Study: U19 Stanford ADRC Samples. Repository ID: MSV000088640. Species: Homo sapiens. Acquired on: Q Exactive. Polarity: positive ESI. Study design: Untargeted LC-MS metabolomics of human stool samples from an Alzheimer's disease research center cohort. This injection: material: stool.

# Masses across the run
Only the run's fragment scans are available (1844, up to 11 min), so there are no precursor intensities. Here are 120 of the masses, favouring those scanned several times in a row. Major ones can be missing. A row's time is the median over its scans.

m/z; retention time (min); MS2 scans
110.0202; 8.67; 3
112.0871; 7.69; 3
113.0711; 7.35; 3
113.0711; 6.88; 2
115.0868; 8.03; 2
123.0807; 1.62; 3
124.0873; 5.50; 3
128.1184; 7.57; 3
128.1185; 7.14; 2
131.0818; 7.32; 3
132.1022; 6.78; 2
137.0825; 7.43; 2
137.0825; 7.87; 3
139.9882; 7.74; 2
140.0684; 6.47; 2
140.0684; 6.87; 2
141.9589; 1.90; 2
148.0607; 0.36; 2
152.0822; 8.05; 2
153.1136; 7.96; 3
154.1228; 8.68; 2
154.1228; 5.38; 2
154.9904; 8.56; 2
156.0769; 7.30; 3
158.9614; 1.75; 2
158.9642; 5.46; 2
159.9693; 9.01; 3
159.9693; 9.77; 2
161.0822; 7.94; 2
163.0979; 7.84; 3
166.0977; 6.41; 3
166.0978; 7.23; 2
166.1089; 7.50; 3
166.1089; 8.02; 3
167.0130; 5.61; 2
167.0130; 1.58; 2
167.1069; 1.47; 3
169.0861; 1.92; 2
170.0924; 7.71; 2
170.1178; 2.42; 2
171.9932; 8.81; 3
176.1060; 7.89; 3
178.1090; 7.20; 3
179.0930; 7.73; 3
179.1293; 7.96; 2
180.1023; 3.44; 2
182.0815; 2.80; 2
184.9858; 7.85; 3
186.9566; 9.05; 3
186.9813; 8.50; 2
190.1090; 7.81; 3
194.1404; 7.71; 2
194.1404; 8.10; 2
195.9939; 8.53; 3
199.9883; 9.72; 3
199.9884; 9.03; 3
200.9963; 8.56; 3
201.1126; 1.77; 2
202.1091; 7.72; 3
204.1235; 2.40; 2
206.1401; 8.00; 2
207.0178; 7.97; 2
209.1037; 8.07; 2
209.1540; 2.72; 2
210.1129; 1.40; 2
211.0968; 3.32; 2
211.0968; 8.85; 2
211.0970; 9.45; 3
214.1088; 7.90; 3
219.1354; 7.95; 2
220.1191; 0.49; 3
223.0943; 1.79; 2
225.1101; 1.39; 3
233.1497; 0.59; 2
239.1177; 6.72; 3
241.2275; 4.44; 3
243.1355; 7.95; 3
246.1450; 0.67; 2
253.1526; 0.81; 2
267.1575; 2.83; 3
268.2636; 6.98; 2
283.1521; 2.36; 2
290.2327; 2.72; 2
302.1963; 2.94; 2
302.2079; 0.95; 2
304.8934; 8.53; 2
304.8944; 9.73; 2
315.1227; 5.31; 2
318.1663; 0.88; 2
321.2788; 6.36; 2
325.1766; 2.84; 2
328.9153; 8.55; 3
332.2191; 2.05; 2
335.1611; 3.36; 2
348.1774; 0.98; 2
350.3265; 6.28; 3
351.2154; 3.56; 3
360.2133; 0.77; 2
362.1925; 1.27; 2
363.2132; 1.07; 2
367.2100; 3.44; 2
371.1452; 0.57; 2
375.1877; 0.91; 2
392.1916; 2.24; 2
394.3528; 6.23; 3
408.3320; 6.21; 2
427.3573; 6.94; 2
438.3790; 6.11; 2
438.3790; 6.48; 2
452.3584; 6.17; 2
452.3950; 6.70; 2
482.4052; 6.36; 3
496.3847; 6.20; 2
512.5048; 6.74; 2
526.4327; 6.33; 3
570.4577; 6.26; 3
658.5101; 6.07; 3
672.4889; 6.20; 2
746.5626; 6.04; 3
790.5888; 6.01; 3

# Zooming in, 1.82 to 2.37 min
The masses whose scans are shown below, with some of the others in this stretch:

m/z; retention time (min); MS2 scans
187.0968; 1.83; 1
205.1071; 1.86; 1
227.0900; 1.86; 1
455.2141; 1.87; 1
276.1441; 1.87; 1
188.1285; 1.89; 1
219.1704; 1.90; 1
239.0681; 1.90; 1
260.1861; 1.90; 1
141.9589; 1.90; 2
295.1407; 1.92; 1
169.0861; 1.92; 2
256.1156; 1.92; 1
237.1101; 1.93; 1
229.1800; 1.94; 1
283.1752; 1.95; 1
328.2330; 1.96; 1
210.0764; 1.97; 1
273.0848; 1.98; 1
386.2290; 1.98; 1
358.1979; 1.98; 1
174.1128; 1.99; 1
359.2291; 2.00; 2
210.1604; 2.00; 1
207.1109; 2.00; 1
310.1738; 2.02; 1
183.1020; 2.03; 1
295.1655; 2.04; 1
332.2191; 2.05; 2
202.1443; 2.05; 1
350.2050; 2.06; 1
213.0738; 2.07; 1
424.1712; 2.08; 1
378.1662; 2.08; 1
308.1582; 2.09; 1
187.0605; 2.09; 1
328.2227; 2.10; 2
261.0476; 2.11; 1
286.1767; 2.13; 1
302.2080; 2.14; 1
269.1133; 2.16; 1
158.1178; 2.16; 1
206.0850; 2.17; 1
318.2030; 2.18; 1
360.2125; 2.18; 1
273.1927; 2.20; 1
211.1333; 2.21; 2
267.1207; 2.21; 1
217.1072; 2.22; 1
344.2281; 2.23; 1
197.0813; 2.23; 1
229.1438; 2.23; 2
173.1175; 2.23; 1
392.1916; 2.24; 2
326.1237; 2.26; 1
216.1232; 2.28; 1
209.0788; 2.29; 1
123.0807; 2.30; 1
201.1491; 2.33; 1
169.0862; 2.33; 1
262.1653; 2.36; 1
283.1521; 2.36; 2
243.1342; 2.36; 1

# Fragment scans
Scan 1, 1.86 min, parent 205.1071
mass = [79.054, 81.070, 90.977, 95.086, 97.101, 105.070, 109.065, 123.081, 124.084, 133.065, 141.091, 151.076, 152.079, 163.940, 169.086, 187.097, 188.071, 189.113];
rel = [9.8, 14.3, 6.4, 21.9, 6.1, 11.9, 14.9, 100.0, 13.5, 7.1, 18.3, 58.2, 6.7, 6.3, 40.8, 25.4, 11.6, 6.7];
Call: Ion C9H17O5+, likely [M+H]+ of C9H16O5; structure open. (p = 0.95).
Peaks:
79.054 C6H7+
81.070 C6H9+
95.086 C7H11+
97.101 C7H13+
105.070 C8H9+
109.065 C7H9O+
123.081 C8H11O+
133.065 C9H9O+
141.091 C8H13O2+ (loss of CH2O2 + H2O)
151.076 C9H11O2+ (loss of 3 H2O)
169.086 C9H13O3+ (loss of 2 H2O)
187.097 C9H15O4+ (loss of H2O)

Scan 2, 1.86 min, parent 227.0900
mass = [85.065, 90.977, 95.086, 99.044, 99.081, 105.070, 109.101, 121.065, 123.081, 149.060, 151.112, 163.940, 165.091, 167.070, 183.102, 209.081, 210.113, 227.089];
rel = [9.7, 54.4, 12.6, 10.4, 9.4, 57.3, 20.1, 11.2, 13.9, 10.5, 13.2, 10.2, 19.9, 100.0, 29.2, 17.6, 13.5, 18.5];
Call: Ion C9H16NaO5+, likely [M+Na]+ of C9H16O5; structure open. This ion alone may not settle the call. (p = 0.88).
Peaks:
85.065 C5H9O+
95.086 C7H11+
99.044 C5H7O2+
99.081 C6H11O+
105.070 C8H9+
109.101 C8H13+
121.065 C8H9O+
123.081 C8H11O+
149.060 C9H9O2+
167.070 C9H11O3+
227.089 C9H16NaO5+ precursor

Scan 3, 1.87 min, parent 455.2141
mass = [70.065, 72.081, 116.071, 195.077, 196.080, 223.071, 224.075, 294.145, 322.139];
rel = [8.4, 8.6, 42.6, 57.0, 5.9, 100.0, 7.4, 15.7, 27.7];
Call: Candidate ion formulas, none certain: C20H31N4O8+ 0.18. Low-mass fragments fit 116.071 C5H10NO2+, 72.081 C4H10N+, 70.065 C4H8N+.

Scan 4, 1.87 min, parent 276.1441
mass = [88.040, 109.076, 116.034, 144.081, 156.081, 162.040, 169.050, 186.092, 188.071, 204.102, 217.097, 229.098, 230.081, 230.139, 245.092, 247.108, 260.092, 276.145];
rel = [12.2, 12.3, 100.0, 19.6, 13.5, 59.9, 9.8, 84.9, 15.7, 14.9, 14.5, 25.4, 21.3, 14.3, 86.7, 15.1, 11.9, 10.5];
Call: Tentative composition C12H22NO6+. This scan alone may not settle the call. (p = 0.84).
Peaks:
88.040 C3H6NO2+
116.034 C4H6NO3+
144.081 C10H10N+
156.081 C11H10N+
162.040 C5H8NO5+
186.092 C12H12NO+
188.071 C11H10NO2+
204.102 C12H14NO2+
230.139 C11H20NO4+ (loss of CH2O2)
276.145 C12H22NO6+ precursor

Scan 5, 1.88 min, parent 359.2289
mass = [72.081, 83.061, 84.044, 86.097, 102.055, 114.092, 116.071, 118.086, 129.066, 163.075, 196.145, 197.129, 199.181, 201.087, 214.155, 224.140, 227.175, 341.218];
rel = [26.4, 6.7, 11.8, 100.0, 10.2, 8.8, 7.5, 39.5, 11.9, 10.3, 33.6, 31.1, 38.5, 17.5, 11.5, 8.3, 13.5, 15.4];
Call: Ion C16H31N4O5+, likely [M+H]+ of C16H30N4O5; structure open. (p = 0.97).
Possible structures for C16H30N4O5 [M+H]+ (probability):
Gln-Leu-Val, CC(C)CC(NC(=O)C(N)CCC(N)=O)C(=O)NC(C(=O)O)C(C)C: 0.12
Gln-Ile-Val, CCC(C)C(NC(=O)C(N)CCC(N)=O)C(=O)NC(C(=O)O)C(C)C: 0.08
not listed: 0.80
Peaks:
72.081 C4H10N+
83.061 C4H7N2+
84.044 C4H6NO+
86.097 C5H12N+
102.055 C4H8NO2+
114.092 C6H12NO+
116.071 C5H10NO2+
118.086 C5H12NO2+
129.066 C5H9N2O2+
163.075 C10H11O2+
196.145 C10H18N3O+
197.129 C10H17N2O2+
199.181 C11H23N2O+
201.087 C8H13N2O4+
214.155 C10H20N3O2+
224.140 C11H18N3O2+
227.175 C12H23N2O2+
341.218 C16H29N4O4+ (loss of H2O)

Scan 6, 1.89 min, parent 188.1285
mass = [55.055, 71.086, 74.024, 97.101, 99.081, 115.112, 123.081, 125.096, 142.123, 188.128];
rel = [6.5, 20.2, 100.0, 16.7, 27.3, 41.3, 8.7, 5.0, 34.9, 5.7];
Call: Likely 2-amino-4-oxononanoic acid, CCCCCC(=O)CC(N)C(=O)O (C9H17NO3, [M+H]+). (p = 0.70).
Possible structures for C9H17NO3 [M+H]+ (probability):
2-amino-4-oxononanoic acid, CCCCCC(=O)CC(N)C(=O)O: 0.70
not listed: 0.30
Peaks:
55.055 C4H7+
71.086 C5H11+ from *CCCCC
74.024 C2H4NO2+
97.101 C7H13+ (loss of C2H5NO3)
99.081 C6H11O+ from *C(=O)CCCCC
115.112 C7H15O+ from *CC(=O)CCCCC
123.081 C8H11O+
125.096 C8H13O+ (loss of CH5NO2)
142.123 C8H16NO+ (loss of CH2O2)
188.128 C9H18NO3+ precursor

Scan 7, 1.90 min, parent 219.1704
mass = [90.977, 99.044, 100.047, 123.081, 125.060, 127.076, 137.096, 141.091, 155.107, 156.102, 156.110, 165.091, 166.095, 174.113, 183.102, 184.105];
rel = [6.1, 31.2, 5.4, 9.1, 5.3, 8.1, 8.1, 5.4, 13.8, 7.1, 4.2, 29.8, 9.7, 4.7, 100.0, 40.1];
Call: Tentative composition C10H23N2O3+. This ion alone may not settle the call. Some main peaks are unassigned, so the spectrum may be mixed.

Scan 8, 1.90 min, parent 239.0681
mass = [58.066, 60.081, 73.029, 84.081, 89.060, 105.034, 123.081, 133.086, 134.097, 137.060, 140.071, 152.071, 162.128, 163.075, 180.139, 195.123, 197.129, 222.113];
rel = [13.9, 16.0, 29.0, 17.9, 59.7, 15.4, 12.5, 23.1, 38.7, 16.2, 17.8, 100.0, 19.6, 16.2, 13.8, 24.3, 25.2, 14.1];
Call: Low-mass fragments fit 152.071 C8H10NO2+, 140.071 C7H10NO2+, 137.060 C8H9O2+, 134.097 C9H12N+, 133.086 C6H13O3+, 89.060 C4H9O2+, 84.081 C5H10N+, 73.029 C3H5O2+, 60.081 C3H10N+, 58.066 C3H8N+.

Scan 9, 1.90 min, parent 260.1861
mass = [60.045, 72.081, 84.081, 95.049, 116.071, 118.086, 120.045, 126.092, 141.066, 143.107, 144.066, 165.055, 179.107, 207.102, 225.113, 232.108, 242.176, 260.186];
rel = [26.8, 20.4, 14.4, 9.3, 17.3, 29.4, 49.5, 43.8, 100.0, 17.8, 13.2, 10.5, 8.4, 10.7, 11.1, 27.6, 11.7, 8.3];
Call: Tentative composition C13H26NO4+. (p = 0.57).
Peaks:
60.045 C2H6NO+
72.081 C4H10N+
84.081 C5H10N+
95.049 C6H7O+
116.071 C5H10NO2+
118.086 C5H12NO2+
120.045 C7H6NO+
126.092 C7H12NO+
143.107 C8H15O2+
144.066 C6H10NO3+
179.107 C11H15O2+
242.176 C13H24NO3+ (loss of H2O)
260.186 C13H26NO4+ precursor

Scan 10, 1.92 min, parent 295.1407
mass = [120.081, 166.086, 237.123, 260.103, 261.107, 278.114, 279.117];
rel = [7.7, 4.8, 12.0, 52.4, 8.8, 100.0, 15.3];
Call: Ion C13H19N4O4+, likely [M+NH4]+ of C13H15N3O4; structure open. (p = 0.81).
Peaks:
120.081 C8H10N+
166.086 C9H12NO2+
237.123 C12H17N2O3+ (loss of CH2N2O)
260.103 C13H14N3O3+ (loss of H2O + NH3)
278.114 C13H16N3O4+ (loss of NH3)

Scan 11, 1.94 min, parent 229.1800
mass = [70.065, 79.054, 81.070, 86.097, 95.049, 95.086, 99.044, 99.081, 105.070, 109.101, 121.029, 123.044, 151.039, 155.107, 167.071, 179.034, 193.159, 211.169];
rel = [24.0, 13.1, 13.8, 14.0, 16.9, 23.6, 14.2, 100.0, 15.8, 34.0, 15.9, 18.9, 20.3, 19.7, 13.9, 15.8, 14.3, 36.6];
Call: Precursor ion composition C13H25O3+; no structure assigned.
Peaks:
79.054 C6H7+
81.070 C6H9+
95.049 C6H7O+
95.086 C7H11+
99.044 C5H7O2+
99.081 C6H11O+
105.070 C8H9+
109.101 C8H13+
155.107 C9H15O2+ (loss of C4H10O)
193.159 C13H21O+ (loss of 2 H2O)
211.169 C13H23O2+ (loss of H2O)

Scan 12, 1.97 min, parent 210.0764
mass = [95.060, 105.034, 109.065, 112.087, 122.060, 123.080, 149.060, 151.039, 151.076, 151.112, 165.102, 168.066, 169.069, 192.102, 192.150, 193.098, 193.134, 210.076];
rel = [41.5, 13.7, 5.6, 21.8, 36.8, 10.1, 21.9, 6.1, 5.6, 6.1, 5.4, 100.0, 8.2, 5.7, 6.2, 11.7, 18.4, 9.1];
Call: Ion C10H12NO4+, likely [M+H]+ of C10H11NO4; structure open. (p = 0.94).
Peaks:
105.034 C7H5O+
109.065 C7H9O+
122.060 C7H8NO+ (loss of C3H4O3)
123.080 C8H11O+ (loss of C2HNO3)
149.060 C9H9O2+ (loss of CH3NO2)
151.039 C8H7O3+ (loss of C2H5NO)
151.076 C9H11O2+ (loss of CHNO2)
168.066 C8H10NO3+ (loss of C2H2O)
210.076 C10H12NO4+ precursor

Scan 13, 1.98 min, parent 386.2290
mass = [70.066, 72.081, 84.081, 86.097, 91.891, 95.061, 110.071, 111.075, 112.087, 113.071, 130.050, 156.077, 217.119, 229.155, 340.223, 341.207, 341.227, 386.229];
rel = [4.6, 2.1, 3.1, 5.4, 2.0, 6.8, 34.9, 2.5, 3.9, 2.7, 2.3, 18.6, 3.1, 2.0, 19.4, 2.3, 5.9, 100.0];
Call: Tentative composition C18H32N3O6+. (p = 0.74).
Peaks:
70.066 C4H8N+
72.081 C4H10N+
84.081 C5H10N+
86.097 C5H12N+
95.061 C5H7N2+
110.071 C5H8N3+
112.087 C5H10N3+
113.071 C5H9N2O+
130.050 C5H8NO3+
156.077 C6H10N3O2+
217.119 C9H17N2O4+
229.155 C11H21N2O3+
340.223 C17H30N3O4+ (loss of CH2O2)
341.207 C17H29N2O5+ (loss of CH3NO)
386.229 C18H32N3O6+ precursor

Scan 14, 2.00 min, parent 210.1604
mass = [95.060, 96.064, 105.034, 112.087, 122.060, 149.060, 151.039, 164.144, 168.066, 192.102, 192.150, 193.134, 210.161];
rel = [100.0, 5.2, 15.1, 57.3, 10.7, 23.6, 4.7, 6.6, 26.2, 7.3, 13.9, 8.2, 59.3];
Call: Ion C11H20N3O+, likely [M+H]+ of C11H19N3O; structure open. (p = 0.96).
Peaks:
95.060 C5H7N2+
105.034 C7H5O+
112.087 C5H10N3+ (loss of C6H10O)
122.060 C7H8NO+ (loss of C4H12N2)
192.150 C11H18N3+ (loss of H2O)
193.134 C11H17N2O+ (loss of NH3)
210.161 C11H20N3O+ precursor

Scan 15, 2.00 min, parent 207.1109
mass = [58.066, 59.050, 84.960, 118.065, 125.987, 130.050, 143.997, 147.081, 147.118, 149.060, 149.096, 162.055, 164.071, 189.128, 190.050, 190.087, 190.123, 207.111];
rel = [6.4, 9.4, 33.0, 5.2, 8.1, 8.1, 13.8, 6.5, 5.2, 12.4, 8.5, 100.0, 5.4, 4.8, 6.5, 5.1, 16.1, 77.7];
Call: Composition C9H16N2NaO2+; not identified further. This ion alone may not settle the call. Some main peaks are unassigned, so the spectrum may be mixed.

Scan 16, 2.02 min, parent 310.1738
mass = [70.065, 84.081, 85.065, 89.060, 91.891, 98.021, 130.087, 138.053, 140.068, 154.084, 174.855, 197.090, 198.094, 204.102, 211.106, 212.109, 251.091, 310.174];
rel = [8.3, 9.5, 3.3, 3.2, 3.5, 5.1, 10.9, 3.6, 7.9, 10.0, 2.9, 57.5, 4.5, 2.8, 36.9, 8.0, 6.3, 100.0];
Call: Ion C13H25N3NaO4+, likely [M+Na]+ of C13H25N3O4; structure open. (p = 0.94).
Possible structures for C13H25N3O4 [M+Na]+ (probability):
Ile-Gly-Val, CCC(C)C(N)C(=O)NCC(=O)NC(C(=O)O)C(C)C: 0.14
not listed: 0.86
Peaks:
70.065 C4H8N+
84.081 C5H10N+
85.065 C5H9O+
89.060 C4H9O2+
98.021 C2H5NNaO2+
130.087 C6H12NO2+
138.053 C5H9NNaO2+
140.068 C5H11NNaO2+
154.084 C6H13NNaO2+
197.090 C7H14N2NaO3+
204.102 C12H14NO2+
211.106 C8H16N2NaO3+ (loss of C5H9NO)
310.174 C13H25N3NaO4+ precursor

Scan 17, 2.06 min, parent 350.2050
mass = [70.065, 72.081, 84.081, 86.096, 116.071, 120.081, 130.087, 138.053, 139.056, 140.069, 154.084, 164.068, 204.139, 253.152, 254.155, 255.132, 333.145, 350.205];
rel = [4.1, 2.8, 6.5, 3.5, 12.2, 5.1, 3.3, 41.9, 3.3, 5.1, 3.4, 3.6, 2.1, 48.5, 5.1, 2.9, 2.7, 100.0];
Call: Ion C16H29N3NaO4+, likely [M+Na]+ of C16H29N3O4; structure open. (p = 0.94).
Possible structures for C16H29N3O4 [M+Na]+ (probability):
Val-Leu-Pro, CC(C)CC(NC(=O)C(N)C(C)C)C(=O)N1CCCC1C(=O)O: 0.22
Val-Ile-Pro, CCC(C)C(NC(=O)C(N)C(C)C)C(=O)N1CCCC1C(=O)O: 0.14
not listed: 0.64
Peaks:
70.065 C4H8N+
72.081 C4H10N+
84.081 C5H10N+
86.096 C5H12N+
116.071 C5H10NO2+
120.081 C8H10N+
130.087 C6H12NO2+
138.053 C5H9NNaO2+
140.069 C5H11NNaO2+
154.084 C6H13NNaO2+
164.068 C7H11NNaO2+
204.139 C13H18NO+
253.152 C11H22N2NaO3+ (loss of C5H7NO)
255.132 C10H20N2NaO4+ (loss of C6H9N)
350.205 C16H29N3NaO4+ precursor

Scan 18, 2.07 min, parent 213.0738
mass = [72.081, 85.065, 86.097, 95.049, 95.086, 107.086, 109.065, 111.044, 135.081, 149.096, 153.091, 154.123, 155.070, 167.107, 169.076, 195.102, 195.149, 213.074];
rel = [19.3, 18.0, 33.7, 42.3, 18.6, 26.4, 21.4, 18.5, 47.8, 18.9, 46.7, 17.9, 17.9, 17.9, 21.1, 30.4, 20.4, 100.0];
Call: Low-mass fragments fit 95.086 C7H11+, 95.049 C6H7O+, 85.065 C5H9O+.

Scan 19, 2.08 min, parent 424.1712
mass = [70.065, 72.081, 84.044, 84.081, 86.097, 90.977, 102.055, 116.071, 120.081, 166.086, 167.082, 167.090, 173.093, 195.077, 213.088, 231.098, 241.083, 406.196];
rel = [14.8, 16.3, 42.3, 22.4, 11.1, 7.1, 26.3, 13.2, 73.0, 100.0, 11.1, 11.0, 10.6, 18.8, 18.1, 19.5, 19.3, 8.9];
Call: Tentatively Glu-Glu-Phe, NC(CCC(=O)O)C(=O)NC(CCC(=O)O)C(=O)NC(Cc1ccccc1)C(=O)O or a related isomer (C19H25N3O8, [M+H]+). (p = 0.65). Class: Polypeptides.
Peaks:
70.065 C4H8N+
72.081 C4H10N+
84.044 C4H6NO+
84.081 C5H10N+
86.097 C5H12N+
102.055 C4H8NO2+
116.071 C5H10NO2+
120.081 C8H10N+
166.086 C9H12NO2+
167.082 C8H11N2O2+
173.093 C7H13N2O3+
195.077 C9H11N2O3+
213.088 C9H13N2O4+
231.098 C9H15N2O5+
241.083 C10H13N2O5+

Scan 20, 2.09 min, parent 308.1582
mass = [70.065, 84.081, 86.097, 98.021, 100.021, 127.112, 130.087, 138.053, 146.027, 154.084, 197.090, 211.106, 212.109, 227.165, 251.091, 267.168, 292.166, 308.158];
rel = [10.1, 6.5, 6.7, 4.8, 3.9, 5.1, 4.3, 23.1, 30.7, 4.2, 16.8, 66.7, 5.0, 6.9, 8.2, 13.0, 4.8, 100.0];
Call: Ion C13H23N3NaO4+, likely [M+Na]+ of C13H23N3O4; structure open. (p = 0.95).
Peaks:
70.065 C4H8N+
84.081 C5H10N+
86.097 C5H12N+
98.021 C2H5NNaO2+
127.112 C8H15O+
130.087 C6H12NO2+
138.053 C5H9NNaO2+
154.084 C6H13NNaO2+
197.090 C7H14N2NaO3+
211.106 C8H16N2NaO3+ (loss of C5H7NO)
308.158 C13H23N3NaO4+ precursor

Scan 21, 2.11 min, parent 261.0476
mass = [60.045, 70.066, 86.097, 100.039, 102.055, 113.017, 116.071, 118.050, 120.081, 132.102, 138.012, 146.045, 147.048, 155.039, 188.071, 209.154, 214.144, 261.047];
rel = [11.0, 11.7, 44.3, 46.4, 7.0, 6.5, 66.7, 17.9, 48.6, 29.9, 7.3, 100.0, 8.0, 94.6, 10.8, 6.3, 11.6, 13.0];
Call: Low-mass fragments fit 146.045 C5H8NO4+, 118.050 C4H8NO3+, 102.055 C4H8NO2+, 100.039 C4H6NO2+, 70.066 C4H8N+, 60.045 C2H6NO+.

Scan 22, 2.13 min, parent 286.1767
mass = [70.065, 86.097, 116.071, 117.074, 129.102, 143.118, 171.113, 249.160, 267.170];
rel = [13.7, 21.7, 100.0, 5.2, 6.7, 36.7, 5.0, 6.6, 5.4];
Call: Appears at about the same time as scan 20, and together they fit one molecule, C13H23N3O4, as [M+Na]+ there and [M+H]+ here. So this ion is probably C13H24N3O4+.
Peaks:
70.065 C4H8N+
86.097 C5H12N+
116.071 C5H10NO2+
129.102 C6H13N2O+
143.118 C7H15N2O+

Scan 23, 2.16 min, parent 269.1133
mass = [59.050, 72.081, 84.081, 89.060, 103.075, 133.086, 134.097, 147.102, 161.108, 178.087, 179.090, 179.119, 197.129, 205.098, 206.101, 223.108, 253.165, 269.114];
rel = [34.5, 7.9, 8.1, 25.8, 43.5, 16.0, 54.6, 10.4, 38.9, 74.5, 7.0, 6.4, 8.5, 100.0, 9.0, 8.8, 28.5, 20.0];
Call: Composition C12H17N2O5+; not identified further. (p = 0.95).
Peaks:
59.050 C3H7O+
72.081 C4H10N+
84.081 C5H10N+
89.060 C4H9O2+
103.075 C5H11O2+
133.086 C6H13O3+
134.097 C9H12N+
161.108 C10H13N2+
178.087 C10H12NO2+ (loss of C2H5NO3)
179.119 C10H15N2O+ (loss of C2H2O4)
197.129 C10H17N2O2+ (loss of C2O3)
205.098 C11H13N2O2+ (loss of CH2O2 + H2O)
223.108 C11H15N2O3+ (loss of CH2O2)
269.114 C12H17N2O5+ precursor

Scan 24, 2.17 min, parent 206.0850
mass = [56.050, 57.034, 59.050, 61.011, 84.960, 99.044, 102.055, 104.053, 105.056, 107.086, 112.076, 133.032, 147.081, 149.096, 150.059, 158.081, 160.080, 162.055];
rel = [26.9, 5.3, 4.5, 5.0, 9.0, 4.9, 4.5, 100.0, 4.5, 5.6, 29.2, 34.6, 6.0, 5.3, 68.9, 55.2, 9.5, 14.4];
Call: [M+H]+ of C8H15NO3S; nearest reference OC(=O)C(CCSC)NC(=O)CC, or a close isomer.
Peaks:
56.050 C3H6N+
57.034 C3H5O+
61.011 C2H5S+
102.055 C4H8NO2+
104.053 C4H10NS+
112.076 C6H10NO+ (loss of C2H6O2S)
133.032 C5H9O2S+ (loss of C3H7NO)
150.059 C5H12NO2S+ (loss of C3H4O)
158.081 C7H12NO3+ (loss of CH4S)
160.080 C7H14NOS+ (loss of CH2O2)

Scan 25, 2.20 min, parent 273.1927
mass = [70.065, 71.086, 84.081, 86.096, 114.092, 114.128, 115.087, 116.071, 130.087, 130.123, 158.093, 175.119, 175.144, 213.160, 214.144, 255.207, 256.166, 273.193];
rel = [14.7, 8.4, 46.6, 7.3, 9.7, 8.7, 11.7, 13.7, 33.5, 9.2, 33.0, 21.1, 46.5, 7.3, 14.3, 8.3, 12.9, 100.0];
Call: Ion C12H25N4O3+, likely [M+H]+ of C12H24N4O3; structure open. (p = 0.96).
Peaks:
70.065 C4H8N+
71.086 C5H11+
84.081 C5H10N+
86.096 C5H12N+
114.092 C6H12NO+
114.128 C7H16N+
115.087 C5H11N2O+
116.071 C5H10NO2+
130.087 C6H12NO2+
130.123 C7H16NO+
158.093 C6H12N3O2+
175.119 C6H15N4O2+ (loss of C6H10O)
175.144 C8H19N2O2+ (loss of C4H6N2O)
213.160 C11H21N2O2+ (loss of CH4N2O)
214.144 C11H20NO3+ (loss of CH5N3)
256.166 C12H22N3O3+ (loss of NH3)
273.193 C12H25N4O3+ precursor

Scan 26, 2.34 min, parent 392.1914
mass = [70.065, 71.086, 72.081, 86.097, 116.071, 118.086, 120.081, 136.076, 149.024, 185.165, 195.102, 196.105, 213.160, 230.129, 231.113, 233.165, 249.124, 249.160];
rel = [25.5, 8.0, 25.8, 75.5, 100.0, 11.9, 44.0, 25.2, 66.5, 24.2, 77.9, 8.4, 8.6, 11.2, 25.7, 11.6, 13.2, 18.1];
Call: Composition C17H30NO9+; not identified further. This scan alone may not settle the call. (p = 0.96).
Peaks:
71.086 C5H11+
149.024 C8H5O3+
195.102 C11H15O3+

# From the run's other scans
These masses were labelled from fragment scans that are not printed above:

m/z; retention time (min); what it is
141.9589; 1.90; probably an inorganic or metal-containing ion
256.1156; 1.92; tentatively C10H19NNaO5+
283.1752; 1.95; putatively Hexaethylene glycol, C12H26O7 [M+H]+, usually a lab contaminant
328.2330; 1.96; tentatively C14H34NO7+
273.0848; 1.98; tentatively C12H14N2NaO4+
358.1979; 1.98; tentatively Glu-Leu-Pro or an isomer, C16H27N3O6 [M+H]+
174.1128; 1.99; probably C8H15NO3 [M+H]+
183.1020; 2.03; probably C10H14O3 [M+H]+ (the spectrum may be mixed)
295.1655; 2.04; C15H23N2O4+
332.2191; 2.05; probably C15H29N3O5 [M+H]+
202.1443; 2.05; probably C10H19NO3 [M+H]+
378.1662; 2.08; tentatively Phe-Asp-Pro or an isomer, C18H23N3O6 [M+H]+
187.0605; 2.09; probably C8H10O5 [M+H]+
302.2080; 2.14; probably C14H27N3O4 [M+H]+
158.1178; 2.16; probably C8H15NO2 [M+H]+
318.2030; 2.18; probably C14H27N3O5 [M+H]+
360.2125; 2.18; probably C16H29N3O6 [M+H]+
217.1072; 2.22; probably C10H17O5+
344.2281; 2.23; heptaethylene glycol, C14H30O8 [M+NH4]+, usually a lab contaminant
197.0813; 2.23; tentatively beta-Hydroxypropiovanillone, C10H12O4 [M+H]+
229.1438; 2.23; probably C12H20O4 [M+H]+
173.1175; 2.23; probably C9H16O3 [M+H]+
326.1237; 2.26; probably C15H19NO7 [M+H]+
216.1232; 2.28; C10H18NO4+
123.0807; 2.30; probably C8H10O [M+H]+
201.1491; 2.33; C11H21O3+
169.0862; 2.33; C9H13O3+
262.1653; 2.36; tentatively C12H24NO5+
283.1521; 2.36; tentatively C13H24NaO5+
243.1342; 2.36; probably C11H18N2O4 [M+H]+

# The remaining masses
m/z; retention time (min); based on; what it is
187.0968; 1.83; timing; probably [M+H-H2O]+ of the molecule that gives 205.1071 (C9H16O5)
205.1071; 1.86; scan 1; probably C9H16O5 [M+H]+
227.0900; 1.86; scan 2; probably C9H16O5 [M+Na]+
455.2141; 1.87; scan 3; unknown
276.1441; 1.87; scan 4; tentatively C12H22NO6+
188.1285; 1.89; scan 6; likely 2-amino-4-oxononanoic acid, C9H17NO3 [M+H]+
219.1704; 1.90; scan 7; tentatively C10H23N2O3+ (the spectrum may be mixed)
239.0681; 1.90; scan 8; unknown
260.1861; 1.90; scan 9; tentatively C13H26NO4+
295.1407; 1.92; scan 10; probably C13H15N3O4 [M+NH4]+
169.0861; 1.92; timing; probably [M+H-2H2O]+ of the molecule that gives 205.1071 (C9H16O5)
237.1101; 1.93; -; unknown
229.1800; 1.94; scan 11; C13H25O3+
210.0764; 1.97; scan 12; probably C10H11NO4 [M+H]+
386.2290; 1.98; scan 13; tentatively C18H32N3O6+
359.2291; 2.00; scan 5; probably C16H30N4O5 [M+H]+
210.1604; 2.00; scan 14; probably C11H19N3O [M+H]+
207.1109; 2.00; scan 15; probably C9H16N2NaO2+ (the spectrum may be mixed)
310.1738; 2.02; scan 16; probably C13H25N3O4 [M+Na]+
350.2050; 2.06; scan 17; probably C16H29N3O4 [M+Na]+
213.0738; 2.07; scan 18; unknown
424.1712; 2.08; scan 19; tentatively Glu-Glu-Phe or an isomer, C19H25N3O8 [M+H]+
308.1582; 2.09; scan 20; probably C13H23N3O4 [M+Na]+
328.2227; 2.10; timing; probably [M+H]+ of the molecule that gives 350.2050 (C16H29N3O4)
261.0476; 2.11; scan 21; unknown
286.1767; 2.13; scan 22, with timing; probably [M+H]+ of the molecule that gives 308.1582 (C13H23N3O4)
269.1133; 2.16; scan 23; C12H17N2O5+
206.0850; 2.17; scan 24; tentatively CCC(=O)NC(CCSC)C(=O)O or an isomer, C8H15NO3S [M+H]+
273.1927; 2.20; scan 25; probably C12H24N4O3 [M+H]+
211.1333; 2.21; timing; probably [M+H-H2O]+ of the molecule that gives 229.1438 (C12H20O4)
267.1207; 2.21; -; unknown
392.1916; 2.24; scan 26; probably C17H30NO9+
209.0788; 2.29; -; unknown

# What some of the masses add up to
- At 1.86 min, 3 masses probably come from one molecule, C9H16O5: 205.1071 [M+H]+, 187.0968 [M+H-H2O]+ and 169.0861 [M+H-2H2O]+.
- At 2.06 min, 2 masses probably come from one molecule, C16H29N3O4: 350.2050 [M+Na]+ and 328.2227 [M+H]+.
- At 2.09 min, 2 masses probably come from one molecule, C13H23N3O4: 308.1582 [M+Na]+ and 286.1767 [M+H]+.
- At 2.23 min, 2 masses probably come from one molecule, C12H20O4: 229.1438 [M+H]+ and 211.1333 [M+H-H2O]+.